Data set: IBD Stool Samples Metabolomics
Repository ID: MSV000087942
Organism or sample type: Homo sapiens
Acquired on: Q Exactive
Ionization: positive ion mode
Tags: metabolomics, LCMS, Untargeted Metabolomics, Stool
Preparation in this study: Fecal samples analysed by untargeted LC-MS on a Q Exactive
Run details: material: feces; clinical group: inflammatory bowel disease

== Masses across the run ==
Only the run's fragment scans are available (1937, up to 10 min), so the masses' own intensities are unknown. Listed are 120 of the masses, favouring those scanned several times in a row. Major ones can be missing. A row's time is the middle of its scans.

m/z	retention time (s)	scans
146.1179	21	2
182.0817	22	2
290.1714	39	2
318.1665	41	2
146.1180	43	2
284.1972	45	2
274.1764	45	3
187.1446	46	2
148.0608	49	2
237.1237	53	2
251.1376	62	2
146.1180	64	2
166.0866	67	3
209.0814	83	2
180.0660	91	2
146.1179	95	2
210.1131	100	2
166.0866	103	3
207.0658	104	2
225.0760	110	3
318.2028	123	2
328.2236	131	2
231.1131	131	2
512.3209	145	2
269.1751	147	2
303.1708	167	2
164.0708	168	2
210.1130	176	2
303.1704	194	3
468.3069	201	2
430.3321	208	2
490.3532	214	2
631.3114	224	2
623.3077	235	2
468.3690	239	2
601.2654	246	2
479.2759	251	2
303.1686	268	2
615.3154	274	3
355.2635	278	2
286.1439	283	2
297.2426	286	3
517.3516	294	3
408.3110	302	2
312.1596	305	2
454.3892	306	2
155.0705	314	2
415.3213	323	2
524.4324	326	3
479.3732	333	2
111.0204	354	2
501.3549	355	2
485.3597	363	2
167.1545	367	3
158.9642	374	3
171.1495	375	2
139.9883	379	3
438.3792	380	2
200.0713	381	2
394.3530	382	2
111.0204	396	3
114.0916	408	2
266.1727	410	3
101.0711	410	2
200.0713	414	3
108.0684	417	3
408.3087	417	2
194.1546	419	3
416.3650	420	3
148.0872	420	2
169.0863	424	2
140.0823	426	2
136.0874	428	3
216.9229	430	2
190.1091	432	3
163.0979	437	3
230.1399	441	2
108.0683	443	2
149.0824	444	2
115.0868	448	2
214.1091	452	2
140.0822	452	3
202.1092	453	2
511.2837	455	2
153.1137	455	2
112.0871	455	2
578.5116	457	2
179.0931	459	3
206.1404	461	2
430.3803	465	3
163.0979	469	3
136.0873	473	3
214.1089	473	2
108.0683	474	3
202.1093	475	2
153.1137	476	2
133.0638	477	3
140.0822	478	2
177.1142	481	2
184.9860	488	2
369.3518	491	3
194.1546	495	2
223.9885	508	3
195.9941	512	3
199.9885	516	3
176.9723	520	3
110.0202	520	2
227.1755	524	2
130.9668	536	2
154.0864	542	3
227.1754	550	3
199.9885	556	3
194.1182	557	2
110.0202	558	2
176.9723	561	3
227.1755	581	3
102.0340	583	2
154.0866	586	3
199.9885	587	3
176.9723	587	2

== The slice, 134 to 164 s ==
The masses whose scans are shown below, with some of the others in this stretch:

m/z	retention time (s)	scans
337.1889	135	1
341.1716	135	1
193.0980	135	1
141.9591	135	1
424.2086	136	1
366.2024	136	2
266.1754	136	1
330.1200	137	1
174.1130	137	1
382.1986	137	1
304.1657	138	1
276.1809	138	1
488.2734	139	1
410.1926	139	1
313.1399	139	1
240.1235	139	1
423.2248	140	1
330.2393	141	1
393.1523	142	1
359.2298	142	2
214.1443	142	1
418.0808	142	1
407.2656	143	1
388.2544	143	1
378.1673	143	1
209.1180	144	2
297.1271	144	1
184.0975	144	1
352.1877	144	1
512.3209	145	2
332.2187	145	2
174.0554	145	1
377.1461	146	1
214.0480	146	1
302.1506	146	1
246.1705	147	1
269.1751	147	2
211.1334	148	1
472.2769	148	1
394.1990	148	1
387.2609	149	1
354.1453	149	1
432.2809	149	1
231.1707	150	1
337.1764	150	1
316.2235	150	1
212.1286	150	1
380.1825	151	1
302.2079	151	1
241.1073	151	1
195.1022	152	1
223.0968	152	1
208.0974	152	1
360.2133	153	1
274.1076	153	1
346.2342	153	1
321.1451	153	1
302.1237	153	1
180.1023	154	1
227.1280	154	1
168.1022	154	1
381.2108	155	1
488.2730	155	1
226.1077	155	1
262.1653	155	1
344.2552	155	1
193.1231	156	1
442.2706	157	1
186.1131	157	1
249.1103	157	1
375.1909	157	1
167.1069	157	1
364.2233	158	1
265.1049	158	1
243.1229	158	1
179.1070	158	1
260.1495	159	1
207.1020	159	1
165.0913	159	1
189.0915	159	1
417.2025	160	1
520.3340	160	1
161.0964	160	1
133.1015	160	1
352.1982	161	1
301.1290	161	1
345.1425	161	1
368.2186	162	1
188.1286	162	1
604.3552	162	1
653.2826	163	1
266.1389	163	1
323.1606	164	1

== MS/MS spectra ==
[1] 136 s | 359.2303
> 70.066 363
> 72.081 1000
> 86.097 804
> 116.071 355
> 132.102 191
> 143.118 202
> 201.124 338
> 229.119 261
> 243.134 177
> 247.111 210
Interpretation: C16H31N4O5+; most likely C16H30N4O5 as [M+H]+. No structure assigned.
Peaks: 70.066 C4H8N+ | 72.081 C4H10N+ | 86.097 C5H12N+ | 116.071 C5H10NO2+ | 132.102 C6H14NO2+ | 143.118 C7H15N2O+ | 201.124 C9H17N2O3+ (C7H14N2O2 lost) | 229.119 C10H17N2O4+ (C6H14N2O lost) | 243.134 C11H19N2O4+ (C5H12N2O lost)

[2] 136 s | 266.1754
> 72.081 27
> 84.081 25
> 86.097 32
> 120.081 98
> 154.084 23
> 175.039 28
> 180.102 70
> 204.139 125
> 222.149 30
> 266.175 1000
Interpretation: Composition C15H24NO3+; not identified further.
Peaks: 72.081 C4H10N+ (C11H14O3 lost) | 84.081 C5H10N+ (C10H14O3 lost) | 86.097 C5H12N+ (C10H12O3 lost) | 120.081 C8H10N+ (C7H14O3 lost) | 180.102 C10H14NO2+ (C5H10O lost) | 204.139 C13H18NO+ (C2H6O2 lost) | 222.149 C13H20NO2+ (C2H4O lost) | 266.175 C15H24NO3+ (precursor)

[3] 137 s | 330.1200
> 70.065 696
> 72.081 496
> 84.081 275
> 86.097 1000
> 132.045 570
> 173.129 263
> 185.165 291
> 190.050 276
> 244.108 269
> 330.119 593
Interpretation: Small ions: 173.129 C8H17N2O2+, 86.097 C5H12N+, 84.081 C5H10N+, 72.081 C4H10N+, 70.065 C4H8N+. Ranked ion formulas (unconfirmed): C15H16N5O4+ 0.49. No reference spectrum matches.

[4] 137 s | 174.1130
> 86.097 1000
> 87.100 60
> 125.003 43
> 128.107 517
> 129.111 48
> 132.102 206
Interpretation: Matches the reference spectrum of N-acetyl-l-leucine. Formula C8H15NO3, ion [M+H]+, structure CC(=O)NC(CC(C)C)C(=O)O. Could also be N-Acetyl-D-allo-isoleucine (CCC(C)C(N=C(C)O)C(=O)O).
Peaks: 86.097 C5H12N+ (C3H4O3 lost) | 128.107 C7H14NO+ (CH2O2 lost) | 132.102 C6H14NO2+ (C2H2O lost)

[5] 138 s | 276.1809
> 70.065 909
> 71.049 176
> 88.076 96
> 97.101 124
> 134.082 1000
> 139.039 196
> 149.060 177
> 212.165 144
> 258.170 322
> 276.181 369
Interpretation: C13H26NO5+; most likely C13H25NO5 as [M+H]+. No structure assigned.
Peaks: 70.065 C4H8N+ | 71.049 C4H7O+ | 88.076 C4H10NO+ (C9H16O4 lost) | 97.101 C7H13+ (C6H13NO5 lost) | 134.082 C5H12NO3+ (C8H14O2 lost) | 139.039 C7H7O3+ | 149.060 C9H9O2+ | 212.165 C12H22NO2+ (CH2O2 + H2O lost) | 258.170 C13H24NO4+ (H2O lost) | 276.181 C13H26NO5+ (precursor)

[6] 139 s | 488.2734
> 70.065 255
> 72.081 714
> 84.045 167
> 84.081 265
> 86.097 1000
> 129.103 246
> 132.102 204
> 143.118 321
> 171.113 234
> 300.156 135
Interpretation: C21H38N5O8+; most likely C21H37N5O8 as [M+H]+. No structure assigned.
Peaks: 70.065 C4H8N+ | 72.081 C4H10N+ | 84.045 C4H6NO+ | 84.081 C5H10N+ | 86.097 C5H12N+ | 129.103 C6H13N2O+ | 132.102 C6H14NO2+ | 143.118 C7H15N2O+ | 171.113 C8H15N2O2+ | 300.156 C13H22N3O5+ (C8H16N2O3 lost)

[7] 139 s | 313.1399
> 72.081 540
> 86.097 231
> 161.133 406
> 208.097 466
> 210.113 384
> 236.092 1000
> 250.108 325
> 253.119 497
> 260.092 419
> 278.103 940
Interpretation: Best ion formula, uncertain: C14H21N2O6+.
Peaks: 72.081 C4H10N+ | 86.097 C5H12N+ | 161.133 C12H17+ (C2H4N2O6 lost) | 208.097 C11H14NO3+ (C3H7NO3 lost) | 210.113 C11H16NO3+ (C3H5NO3 lost) | 236.092 C12H14NO4+ (C2H7NO2 lost) | 250.108 C13H16NO4+ (CH5NO2 lost) | 253.119 C12H17N2O4+ (C2H4O2 lost) | 260.092 C14H14NO4+ (2 H2O + NH3 lost) | 278.103 C14H16NO5+ (H2O + NH3 lost)

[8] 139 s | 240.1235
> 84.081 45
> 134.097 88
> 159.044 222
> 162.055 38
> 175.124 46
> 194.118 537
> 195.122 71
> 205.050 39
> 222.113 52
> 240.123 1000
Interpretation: C12H18NO4+; most likely C12H17NO4 as [M+H]+. No structure assigned.
Peaks: 84.081 C5H10N+ (C7H8O4 lost) | 134.097 C9H12N+ (C3H6O4 lost) | 159.044 C10H7O2+ | 162.055 C9H8NO2+ | 194.118 C11H16NO2+ (CH2O2 lost) | 222.113 C12H16NO3+ (H2O lost) | 240.123 C12H18NO4+ (precursor)

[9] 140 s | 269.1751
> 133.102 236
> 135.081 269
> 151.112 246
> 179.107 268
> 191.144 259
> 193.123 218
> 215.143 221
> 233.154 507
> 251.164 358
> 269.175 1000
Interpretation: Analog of Verrucarol (CC1=CC2OC3CC(O)C(C)(C2(CO)CC1)C31CO1); mass difference +2.0157, +H2. 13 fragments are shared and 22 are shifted. So [M+H]+ of C15H24O4. The link is tentative.
Peaks: 133.102 C10H13+ (C5H12O4 lost) | 135.081 C9H11O+ (C6H14O3 lost) | 191.144 C13H19O+ (C2H6O3 lost) | 215.143 C15H19O+ (3 H2O lost) | 233.154 C15H21O2+ (2 H2O lost) | 251.164 C15H23O3+ (H2O lost) | 269.175 C15H25O4+ (precursor)

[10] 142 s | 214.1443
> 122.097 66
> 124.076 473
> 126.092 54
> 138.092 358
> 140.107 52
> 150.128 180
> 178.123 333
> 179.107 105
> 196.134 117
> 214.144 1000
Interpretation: Composition C11H20NO3+; not identified further.
Peaks: 122.097 C8H12N+ (C3H8O3 lost) | 124.076 C7H10NO+ (C4H10O2 lost) | 126.092 C7H12NO+ (C4H8O2 lost) | 138.092 C8H12NO+ (C3H8O2 lost) | 140.107 C8H14NO+ (C3H6O2 lost) | 150.128 C10H16N+ (CH2O2 + H2O lost) | 178.123 C11H16NO+ (2 H2O lost) | 179.107 C11H15O2+ (H2O + NH3 lost) | 196.134 C11H18NO2+ (H2O lost) | 214.144 C11H20NO3+ (precursor)

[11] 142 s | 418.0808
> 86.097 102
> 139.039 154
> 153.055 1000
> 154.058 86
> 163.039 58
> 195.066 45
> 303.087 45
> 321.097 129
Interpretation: Small ions: 153.055 C8H9O3+, 139.039 C7H7O3+, 86.097 C5H12N+. No formula scored well. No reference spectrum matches.

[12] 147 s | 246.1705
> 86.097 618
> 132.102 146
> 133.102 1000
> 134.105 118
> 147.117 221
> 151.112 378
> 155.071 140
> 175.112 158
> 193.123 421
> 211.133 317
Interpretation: Composition C12H24NO4+; not identified further.
Peaks: 133.102 C10H13+ | 147.117 C11H15+ | 151.112 C10H15O+ | 175.112 C12H15O+ | 193.123 C12H17O2+ (2 H2O + NH3 lost) | 211.133 C12H19O3+ (H2O + NH3 lost)

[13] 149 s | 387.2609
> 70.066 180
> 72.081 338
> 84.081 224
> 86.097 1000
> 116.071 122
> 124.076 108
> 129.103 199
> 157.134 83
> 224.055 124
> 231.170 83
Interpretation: C18H35N4O5+; most likely C18H34N4O5 as [M+H]+. No structure assigned.
Peaks: 70.066 C4H8N+ | 72.081 C4H10N+ | 84.081 C5H10N+ | 86.097 C5H12N+ | 116.071 C5H10NO2+ | 124.076 C7H10NO+ | 129.103 C6H13N2O+ | 157.134 C8H17N2O+ | 231.170 C11H23N2O3+ (C7H12N2O2 lost)

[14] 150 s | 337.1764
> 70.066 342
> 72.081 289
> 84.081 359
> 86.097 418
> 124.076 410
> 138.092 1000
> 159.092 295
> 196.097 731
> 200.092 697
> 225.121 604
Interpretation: Best ion formula, uncertain: C17H25N2O5+. This ion alone may not settle the call.
Peaks: 70.066 C4H8N+ | 72.081 C4H10N+ | 84.081 C5H10N+ | 86.097 C5H12N+ | 124.076 C7H10NO+ | 138.092 C8H12NO+ (C9H13NO4 lost) | 159.092 C10H11N2+ (C7H14O5 lost) | 196.097 C10H14NO3+ (C7H11NO2 lost) | 200.092 C9H14NO4+ (C8H11NO lost)

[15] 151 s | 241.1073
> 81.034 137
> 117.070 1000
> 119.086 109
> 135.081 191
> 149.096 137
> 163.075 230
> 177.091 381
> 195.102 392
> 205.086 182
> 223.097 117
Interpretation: C12H17O5+; most likely C12H16O5 as [M+H]+. No structure assigned.
Peaks: 81.034 C5H5O+ (C7H12O4 lost) | 117.070 C9H9+ (C3H8O5 lost) | 119.086 C9H11+ (C3H6O5 lost) | 135.081 C9H11O+ (C3H6O4 lost) | 149.096 C10H13O+ (C2H4O4 lost) | 163.075 C10H11O2+ (C2H6O3 lost) | 177.091 C11H13O2+ (CH2O2 + H2O lost) | 195.102 C11H15O3+ (CH2O2 lost) | 205.086 C12H13O3+ (2 H2O lost) | 223.097 C12H15O4+ (H2O lost)

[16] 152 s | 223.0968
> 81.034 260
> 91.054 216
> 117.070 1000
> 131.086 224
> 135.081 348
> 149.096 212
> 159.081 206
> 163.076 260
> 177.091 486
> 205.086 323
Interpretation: Comes out with scan 15, and together they fit one molecule, C12H16O5, as [M+H]+ there and [M+H-H2O]+ here. So this ion is probably C12H15O4+.
Peaks: 81.034 C5H5O+ (C7H10O3 lost) | 91.054 C7H7+ (C5H8O4 lost) | 117.070 C9H9+ (C3H6O4 lost) | 131.086 C10H11+ (C2H4O4 lost) | 135.081 C9H11O+ (C3H4O3 lost) | 149.096 C10H13O+ (C2H2O3 lost) | 159.081 C11H11O+ (CH2O2 + H2O lost) | 163.076 C10H11O2+ (C2H4O2 lost) | 177.091 C11H13O2+ (CH2O2 lost) | 205.086 C12H13O3+ (H2O lost)

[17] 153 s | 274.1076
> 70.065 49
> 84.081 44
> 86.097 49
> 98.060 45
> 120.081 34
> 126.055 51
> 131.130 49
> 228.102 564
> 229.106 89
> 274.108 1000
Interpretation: C15H16NO4+; most likely C15H15NO4 as [M+H]+. No structure assigned.
Ranked candidates for C15H15NO4 [M+H]+: 2-(3,4-dihydroxyanilino)-3-phenylpropanoic acid, O=C(O)C(Cc1ccccc1)Nc1ccc(O)c(O)c1 8% | Cc1cc(O)cc(=O)n1C(Cc1ccccc1)C(=O)O 4% | CC1=C(C)C(=O)N(C(Cc2ccccc2)C(=O)O)C1=O 3% | something else 85%
Peaks: 70.065 C4H8N+ | 84.081 C5H10N+ (C10H6O4 lost) | 98.060 C5H8NO+ (C10H8O3 lost) | 120.081 C8H10N+ (C7H6O4 lost) | 126.055 C6H8NO2+ (C9H8O2 lost) | 228.102 C14H14NO2+ (CH2O2 lost) | 274.108 C15H16NO4+ (precursor)

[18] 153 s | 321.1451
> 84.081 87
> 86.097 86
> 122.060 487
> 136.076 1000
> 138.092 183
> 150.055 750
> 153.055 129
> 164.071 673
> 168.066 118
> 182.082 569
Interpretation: Best ion formula, uncertain: C16H21N2O5+. This ion alone may not settle the call.
Peaks: 84.081 C5H10N+ | 86.097 C5H12N+ | 122.060 C7H8NO+ (C9H13NO4 lost) | 136.076 C8H10NO+ (C8H11NO4 lost) | 138.092 C8H12NO+ (C8H9NO4 lost) | 150.055 C8H8NO2+ (C8H13NO3 lost) | 153.055 C8H9O3+ (C8H12N2O2 lost) | 164.071 C9H10NO2+ (C7H11NO3 lost) | 168.066 C8H10NO3+ (C8H11NO2 lost) | 182.082 C9H12NO3+ (C7H9NO2 lost)

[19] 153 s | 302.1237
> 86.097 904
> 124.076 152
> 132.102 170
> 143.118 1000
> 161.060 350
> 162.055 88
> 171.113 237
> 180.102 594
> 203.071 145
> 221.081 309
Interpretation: Small ions: 171.113 C8H15N2O2+, 143.118 C7H15N2O+, 132.102 C6H14NO2+, 124.076 C7H10NO+, 86.097 C5H12N+. No formula scored well. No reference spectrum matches.

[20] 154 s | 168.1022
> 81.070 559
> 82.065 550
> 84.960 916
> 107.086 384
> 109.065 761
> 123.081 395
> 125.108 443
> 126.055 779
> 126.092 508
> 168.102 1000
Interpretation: Composition C9H14NO2+; not identified further.
Peaks: 81.070 C6H9+ (C3H5NO2 lost) | 82.065 C5H8N+ (C4H6O2 lost) | 107.086 C8H11+ (CH3NO2 lost) | 109.065 C7H9O+ (C2H5NO lost) | 123.081 C8H11O+ (CH3NO lost) | 126.055 C6H8NO2+ (C3H6 lost) | 126.092 C7H12NO+ (C2H2O lost) | 168.102 C9H14NO2+ (precursor)

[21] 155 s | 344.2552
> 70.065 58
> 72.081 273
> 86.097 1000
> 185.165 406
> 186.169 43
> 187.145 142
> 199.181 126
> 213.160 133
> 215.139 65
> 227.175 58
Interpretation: C17H34N3O4+; most likely C17H33N3O4 as [M+H]+. No structure assigned. Class: Polypeptides.
Ranked candidates for C17H33N3O4 [M+H]+: Val-Ile-Ile, CCC(C)C(NC(=O)C(NC(=O)C(N)C(C)C)C(C)CC)C(=O)O 6% | Val-Ile-Leu, CCC(C)C(NC(=O)C(N)C(C)C)C(=O)NC(CC(C)C)C(=O)O 4% | Val-Leu-Ile, CCC(C)C(NC(=O)C(CC(C)C)NC(=O)C(N)C(C)C)C(=O)O 3% | something else 87%
Peaks: 70.065 C4H8N+ | 72.081 C4H10N+ | 86.097 C5H12N+ | 185.165 C10H21N2O+ (C7H13NO3 lost) | 187.145 C9H19N2O2+ (C8H15NO2 lost) | 199.181 C11H23N2O+ (C6H11NO3 lost) | 213.160 C11H21N2O2+ (C6H13NO2 lost) | 215.139 C10H19N2O3+ (C7H15NO lost) | 227.175 C12H23N2O2+ (C5H11NO2 lost)

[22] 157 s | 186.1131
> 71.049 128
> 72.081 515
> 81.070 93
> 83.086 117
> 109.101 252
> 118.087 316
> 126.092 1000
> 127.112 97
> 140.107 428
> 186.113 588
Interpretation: Composition C9H16NO3+; not identified further.
Peaks: 71.049 C4H7O+ (C5H9NO2 lost) | 72.081 C4H10N+ (C5H6O3 lost) | 81.070 C6H9+ (C3H7NO3 lost) | 83.086 C6H11+ (C3H5NO3 lost) | 109.101 C8H13+ (CH3NO3 lost) | 118.087 C5H12NO2+ (C4H4O lost) | 126.092 C7H12NO+ (C2H4O2 lost) | 127.112 C8H15O+ (CHNO2 lost) | 140.107 C8H14NO+ (CH2O2 lost) | 186.113 C9H16NO3+ (precursor)

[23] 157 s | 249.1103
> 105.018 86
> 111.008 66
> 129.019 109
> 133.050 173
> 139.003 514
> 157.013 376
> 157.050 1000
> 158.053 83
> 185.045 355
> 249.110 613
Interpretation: Best ion formula, uncertain: C12H18NaO4+.
Peaks: 105.018 C3H5O4+ (C9H13Na lost) | 111.008 C5H3O3+ (C7H15NaO lost) | 129.019 C5H5O4+ (C7H13Na lost) | 133.050 C5H9O4+ (C7H9Na lost) | 157.050 C7H9O4+ (C5H9Na lost) | 249.110 C12H18NaO4+ (precursor)

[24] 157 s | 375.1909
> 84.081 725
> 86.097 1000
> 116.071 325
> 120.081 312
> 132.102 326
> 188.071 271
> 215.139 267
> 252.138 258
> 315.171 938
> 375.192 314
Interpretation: C20H27N2O5+; most likely C20H26N2O5 as [M+H]+. No structure assigned. This scan alone may not settle the call.
Peaks: 84.081 C5H10N+ | 86.097 C5H12N+ | 116.071 C5H10NO2+ | 120.081 C8H10N+ | 132.102 C6H14NO2+ | 188.071 C11H10NO2+ (C9H17NO3 lost) | 215.139 C10H19N2O3+ (C10H8O2 lost) | 252.138 C17H18NO+ (C3H9NO4 lost) | 315.171 C18H23N2O3+ (C2H4O2 lost) | 375.192 C20H27N2O5+ (precursor)

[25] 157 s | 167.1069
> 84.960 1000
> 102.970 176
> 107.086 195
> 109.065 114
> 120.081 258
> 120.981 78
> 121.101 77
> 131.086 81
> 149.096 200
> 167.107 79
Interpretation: Neutral losses: H2O to 149.096, C2H4O2 to 107.086. Small ions: 149.096 C10H13O+, 121.101 C9H13+, 120.081 C8H10N+, 109.065 C7H9O+, 107.086 C8H11+. No formula scored well. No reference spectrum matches.

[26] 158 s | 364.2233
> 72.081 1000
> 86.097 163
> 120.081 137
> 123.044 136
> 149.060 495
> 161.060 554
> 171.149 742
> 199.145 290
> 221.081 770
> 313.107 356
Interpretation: C19H30N3O4+; most likely C19H29N3O4 as [M+H]+. No structure assigned. This scan alone may not settle the call.
Ranked candidates for C19H29N3O4 [M+H]+: Phe-Val-Val, CC(C)C(NC(=O)C(NC(=O)C(N)Cc1ccccc1)C(C)C)C(=O)O 6% | Val-Phe-Val, CC(C)C(N)C(=O)NC(Cc1ccccc1)C(=O)NC(C(=O)O)C(C)C 4% | something else 90%
Peaks: 72.081 C4H10N+ | 86.097 C5H12N+ | 120.081 C8H10N+ | 123.044 C7H7O2+ | 149.060 C9H9O2+ | 161.060 C10H9O2+ | 171.149 C9H19N2O+ (C10H11NO3 lost) | 199.145 C10H19N2O2+ (C9H11NO2 lost) | 221.081 C12H13O4+ (C7H17N3 lost)

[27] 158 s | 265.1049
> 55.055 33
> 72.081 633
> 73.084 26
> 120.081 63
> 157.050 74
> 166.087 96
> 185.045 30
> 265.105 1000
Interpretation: Composition C12H18NaO5+; not identified further. This ion alone may not settle the call.

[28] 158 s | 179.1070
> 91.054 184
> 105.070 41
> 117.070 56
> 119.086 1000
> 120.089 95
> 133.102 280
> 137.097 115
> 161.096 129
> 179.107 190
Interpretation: C11H15O2+; most likely C11H14O2 as [M+H]+. No structure assigned.
Peaks: 91.054 C7H7+ (C4H8O2 lost) | 105.070 C8H9+ (C3H6O2 lost) | 117.070 C9H9+ (C2H6O2 lost) | 119.086 C9H11+ (C2H4O2 lost) | 133.102 C10H13+ (CH2O2 lost) | 137.097 C9H13O+ (C2H2O lost) | 161.096 C11H13O+ (H2O lost) | 179.107 C11H15O2+ (precursor)

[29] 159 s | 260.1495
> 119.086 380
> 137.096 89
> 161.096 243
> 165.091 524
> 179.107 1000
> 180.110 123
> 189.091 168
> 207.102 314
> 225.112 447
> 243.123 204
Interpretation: Composition C12H22NO5+; not identified further.
Peaks: 119.086 C9H11+ | 137.096 C9H13O+ (C3H9NO4 lost) | 161.096 C11H13O+ | 165.091 C10H13O2+ | 179.107 C11H15O2+ | 189.091 C12H13O2+ | 207.102 C12H15O3+ (2 H2O + NH3 lost) | 225.112 C12H17O4+ (H2O + NH3 lost) | 243.123 C12H19O5+ (NH3 lost)

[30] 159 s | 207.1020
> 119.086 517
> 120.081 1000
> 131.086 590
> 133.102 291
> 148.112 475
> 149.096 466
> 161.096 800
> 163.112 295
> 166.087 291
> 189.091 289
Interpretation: Neutral losses: H2O to 189.091, CO2 to 163.112, CH2O2 to 161.096, C2H2O3 to 133.102. Small ions: 163.112 C11H15O+, 149.096 C10H13O+, 133.102 C10H13+, 131.086 C10H11+, 119.086 C9H11+. No formula scored well. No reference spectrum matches.

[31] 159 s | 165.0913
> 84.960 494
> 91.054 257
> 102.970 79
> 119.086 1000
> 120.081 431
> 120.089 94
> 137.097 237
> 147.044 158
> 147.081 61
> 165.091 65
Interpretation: Neutral losses: CO to 137.097, CH2O2 to 119.086. Small ions: 137.097 C9H13O+, 120.081 C8H10N+, 119.086 C9H11+, 91.054 C7H7+. No formula scored well. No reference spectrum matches.

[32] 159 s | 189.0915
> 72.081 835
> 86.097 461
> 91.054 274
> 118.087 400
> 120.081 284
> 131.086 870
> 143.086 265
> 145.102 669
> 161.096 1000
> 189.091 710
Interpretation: Neutral losses: CO to 161.096, CO2 to 145.102, CH2O2 to 143.086. Small ions: 145.102 C11H13+, 143.086 C11H11+, 131.086 C10H11+, 120.081 C8H10N+, 91.054 C7H7+, 86.097 C5H12N+, 72.081 C4H10N+. No formula scored well. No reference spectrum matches.

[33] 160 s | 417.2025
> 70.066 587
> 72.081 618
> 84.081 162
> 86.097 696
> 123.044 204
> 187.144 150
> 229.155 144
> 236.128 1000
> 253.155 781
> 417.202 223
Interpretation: C22H29N2O6+; most likely C22H28N2O6 as [M+H]+. No structure assigned.
Ranked candidates for C22H28N2O6 [M+H]+: O=C(CCc1ccc(O)c(O)c1)NCCCCNC(=O)CCc1ccc(O)c(O)c1 (in silico) 15% | O=C(CCc1ccc(O)cc1O)NCCCCNC(=O)CCc1ccc(O)cc1O 5% | something else 80%
Peaks: 70.066 C4H8N+ | 72.081 C4H10N+ | 84.081 C5H10N+ | 86.097 C5H12N+ | 123.044 C7H7O2+ | 187.144 C9H19N2O2+ | 229.155 C11H21N2O3+ (C11H8O3 lost) | 236.128 C13H18NO3+ (C9H11NO3 lost) | 253.155 C13H21N2O3+ (C9H8O3 lost) | 417.202 C22H29N2O6+ (precursor)

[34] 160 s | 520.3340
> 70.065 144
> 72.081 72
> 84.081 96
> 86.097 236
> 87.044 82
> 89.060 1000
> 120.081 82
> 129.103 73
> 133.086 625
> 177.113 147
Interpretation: Composition C22H50NO12+; not identified further.
Peaks: 87.044 C4H7O2+ | 89.060 C4H9O2+ | 133.086 C6H13O3+ | 177.113 C8H17O4+

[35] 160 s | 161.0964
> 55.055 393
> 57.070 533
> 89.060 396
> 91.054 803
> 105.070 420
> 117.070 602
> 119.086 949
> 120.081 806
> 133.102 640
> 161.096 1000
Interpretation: Neutral losses: CO to 133.102, C2H2O to 119.086. Small ions: 133.102 C10H13+, 120.081 C8H10N+, 119.086 C9H11+, 117.070 C9H9+, 105.070 C8H9+, 91.054 C7H7+, 55.055 C4H7+. No formula scored well. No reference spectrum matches.

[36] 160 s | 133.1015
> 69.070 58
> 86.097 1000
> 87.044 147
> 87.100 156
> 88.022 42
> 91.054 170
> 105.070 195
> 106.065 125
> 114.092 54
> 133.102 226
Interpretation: Neutral losses: C2H4 to 105.070, C3H6 to 91.054. Small ions: 105.070 C8H9+, 91.054 C7H7+. No formula scored well. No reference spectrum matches.

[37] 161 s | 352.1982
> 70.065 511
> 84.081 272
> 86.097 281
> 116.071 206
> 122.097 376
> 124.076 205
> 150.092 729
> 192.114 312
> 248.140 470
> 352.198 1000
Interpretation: Best ion formula, uncertain: C16H26N5O4+.
Peaks: 70.065 C4H8N+ | 84.081 C5H10N+ | 86.097 C5H12N+ | 116.071 C5H10NO2+ | 122.097 C8H12N+ | 124.076 C7H10NO+ | 150.092 C9H12NO+ | 192.114 C10H14N3O+ (C6H12N2O3 lost) | 248.140 C13H18N3O2+ (C3H8N2O2 lost) | 352.198 C16H26N5O4+ (precursor)

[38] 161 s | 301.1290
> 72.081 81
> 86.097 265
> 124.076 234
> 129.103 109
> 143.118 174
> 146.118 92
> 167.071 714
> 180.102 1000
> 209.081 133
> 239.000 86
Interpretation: Small ions: 167.071 C9H11O3+, 146.118 C7H16NO2+, 143.118 C7H15N2O+, 129.103 C6H13N2O+, 124.076 C7H10NO+, 86.097 C5H12N+, 72.081 C4H10N+. No formula scored well. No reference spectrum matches.

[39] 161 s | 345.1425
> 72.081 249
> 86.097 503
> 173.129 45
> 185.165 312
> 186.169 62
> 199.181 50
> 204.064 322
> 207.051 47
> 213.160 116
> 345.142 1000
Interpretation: Best ion formula, uncertain: C16H22N2NaO5+. This ion alone may not settle the call.
Peaks: 72.081 C4H10N+ | 86.097 C5H12N+ | 173.129 C8H17N2O2+ (C8H5NaO3 lost) | 204.064 C9H11NNaO3+ (C7H11NO2 lost) | 345.142 C16H22N2NaO5+ (precursor)

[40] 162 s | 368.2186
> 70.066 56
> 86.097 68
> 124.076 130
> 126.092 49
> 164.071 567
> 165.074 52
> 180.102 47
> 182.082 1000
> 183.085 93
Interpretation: Composition C18H30N3O5+; not identified further. This ion alone may not settle the call.
Peaks: 70.066 C4H8N+ | 86.097 C5H12N+ | 124.076 C7H10NO+ | 126.092 C7H12NO+ | 164.071 C9H10NO2+ | 180.102 C10H14NO2+ (C8H16N2O3 lost) | 182.082 C9H12NO3+ (C9H18N2O2 lost)

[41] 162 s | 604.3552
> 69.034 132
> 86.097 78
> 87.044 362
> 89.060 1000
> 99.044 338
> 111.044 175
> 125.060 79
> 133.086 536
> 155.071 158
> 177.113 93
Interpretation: C26H54NO14+; most likely C26H50O14 as [M+NH4]+. No structure assigned.
Ranked candidates for C26H50O14 [M+NH4]+: OCCOCCOCCOCCOCCOC1COC2C(OCCOCCOCCOCCOCCO)COC12 (in silico) 11% | OCCOCCOCCOCCOCCOCCOC1COC2C(OCCOCCOCCOCCO)COC12 (in silico) 4% | something else 85%
Peaks: 69.034 C4H5O+ | 87.044 C4H7O2+ | 89.060 C4H9O2+ | 99.044 C5H7O2+ | 111.044 C6H7O2+ | 125.060 C7H9O2+ | 133.086 C6H13O3+ | 155.071 C8H11O3+ | 177.113 C8H17O4+

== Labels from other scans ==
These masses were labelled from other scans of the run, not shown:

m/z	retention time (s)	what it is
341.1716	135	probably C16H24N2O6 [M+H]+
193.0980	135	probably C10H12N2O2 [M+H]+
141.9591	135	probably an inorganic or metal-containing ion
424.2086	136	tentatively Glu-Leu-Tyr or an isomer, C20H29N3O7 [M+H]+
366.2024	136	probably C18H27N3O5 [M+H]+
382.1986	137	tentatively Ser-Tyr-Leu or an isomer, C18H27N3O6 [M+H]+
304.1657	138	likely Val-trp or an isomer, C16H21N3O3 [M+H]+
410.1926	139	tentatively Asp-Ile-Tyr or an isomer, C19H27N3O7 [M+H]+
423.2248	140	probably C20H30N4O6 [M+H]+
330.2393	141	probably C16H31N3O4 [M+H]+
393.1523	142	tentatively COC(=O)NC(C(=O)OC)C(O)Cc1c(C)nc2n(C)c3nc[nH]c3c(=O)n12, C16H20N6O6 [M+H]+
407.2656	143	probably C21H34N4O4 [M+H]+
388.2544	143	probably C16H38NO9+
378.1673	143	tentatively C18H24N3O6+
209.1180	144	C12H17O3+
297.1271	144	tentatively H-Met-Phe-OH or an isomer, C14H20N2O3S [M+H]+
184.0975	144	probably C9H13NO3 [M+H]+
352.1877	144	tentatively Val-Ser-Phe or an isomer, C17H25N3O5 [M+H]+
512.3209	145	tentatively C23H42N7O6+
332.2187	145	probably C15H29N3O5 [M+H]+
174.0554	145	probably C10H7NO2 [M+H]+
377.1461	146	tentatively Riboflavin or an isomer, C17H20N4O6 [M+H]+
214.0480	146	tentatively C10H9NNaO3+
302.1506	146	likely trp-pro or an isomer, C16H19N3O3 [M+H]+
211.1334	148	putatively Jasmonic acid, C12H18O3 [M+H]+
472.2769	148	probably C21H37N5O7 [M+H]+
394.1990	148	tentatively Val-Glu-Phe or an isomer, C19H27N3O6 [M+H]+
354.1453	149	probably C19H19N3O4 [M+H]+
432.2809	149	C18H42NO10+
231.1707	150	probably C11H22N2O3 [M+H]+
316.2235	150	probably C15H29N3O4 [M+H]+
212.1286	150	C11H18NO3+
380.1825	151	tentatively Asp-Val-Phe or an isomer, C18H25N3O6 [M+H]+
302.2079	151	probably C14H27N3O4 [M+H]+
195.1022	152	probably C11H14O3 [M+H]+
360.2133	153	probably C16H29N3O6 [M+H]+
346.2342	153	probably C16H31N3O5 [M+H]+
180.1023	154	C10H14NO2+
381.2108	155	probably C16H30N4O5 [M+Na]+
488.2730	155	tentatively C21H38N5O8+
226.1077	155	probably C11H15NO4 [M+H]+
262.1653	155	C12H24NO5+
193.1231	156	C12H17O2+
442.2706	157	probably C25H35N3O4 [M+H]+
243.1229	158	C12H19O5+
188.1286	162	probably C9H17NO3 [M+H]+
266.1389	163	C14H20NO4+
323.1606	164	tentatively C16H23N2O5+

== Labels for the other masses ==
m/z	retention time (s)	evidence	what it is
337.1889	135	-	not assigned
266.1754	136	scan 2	C15H24NO3+
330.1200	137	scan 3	not assigned
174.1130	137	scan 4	putatively N-acetyl-l-leucine or an isomer, C8H15NO3 [M+H]+
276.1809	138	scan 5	probably C13H25NO5 [M+H]+
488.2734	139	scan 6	probably C21H37N5O8 [M+H]+
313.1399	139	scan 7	tentatively C14H21N2O6+
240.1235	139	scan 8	probably C12H17NO4 [M+H]+
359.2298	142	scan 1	probably C16H30N4O5 [M+H]+
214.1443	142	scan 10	C11H20NO3+
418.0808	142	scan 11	not assigned
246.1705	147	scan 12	C12H24NO4+
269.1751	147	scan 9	probably C15H24O4 [M+H]+
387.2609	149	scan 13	probably C18H34N4O5 [M+H]+
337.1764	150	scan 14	tentatively C17H25N2O5+
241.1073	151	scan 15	probably C12H16O5 [M+H]+
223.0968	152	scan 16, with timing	probably [M+H-H2O]+ of the molecule that gives 241.1073 (C12H16O5)
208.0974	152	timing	probably [M+H-H2O]+ of the molecule that gives 226.1077 (C11H15NO4)
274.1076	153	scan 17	probably C15H15NO4 [M+H]+
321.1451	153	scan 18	tentatively C16H21N2O5+
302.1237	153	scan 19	not assigned
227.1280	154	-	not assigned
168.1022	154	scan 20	C9H14NO2+
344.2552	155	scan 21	probably C17H33N3O4 [M+H]+
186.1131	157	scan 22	C9H16NO3+
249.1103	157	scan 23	tentatively C12H18NaO4+
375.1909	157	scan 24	probably C20H26N2O5 [M+H]+
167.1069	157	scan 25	not assigned
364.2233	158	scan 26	probably C19H29N3O4 [M+H]+
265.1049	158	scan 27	probably C12H18NaO5+
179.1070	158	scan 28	probably C11H14O2 [M+H]+
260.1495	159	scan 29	C12H22NO5+
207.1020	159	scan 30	not assigned
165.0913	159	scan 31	not assigned
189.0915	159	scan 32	not assigned
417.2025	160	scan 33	probably C22H28N2O6 [M+H]+
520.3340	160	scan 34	C22H50NO12+
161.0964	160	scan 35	not assigned
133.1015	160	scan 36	not assigned
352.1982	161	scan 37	tentatively C16H26N5O4+
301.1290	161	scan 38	not assigned
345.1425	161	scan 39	tentatively C16H22N2NaO5+
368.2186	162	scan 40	probably C18H30N3O5+
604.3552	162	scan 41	probably C26H50O14 [M+NH4]+
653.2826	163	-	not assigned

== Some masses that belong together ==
- At 151 s, 2 masses probably come from one molecule, C12H16O5: 241.1073 [M+H]+ and 223.0968 [M+H-H2O]+.
- At 155 s, 2 masses probably come from one molecule, C11H15NO4: 226.1077 [M+H]+ and 208.0974 [M+H-H2O]+.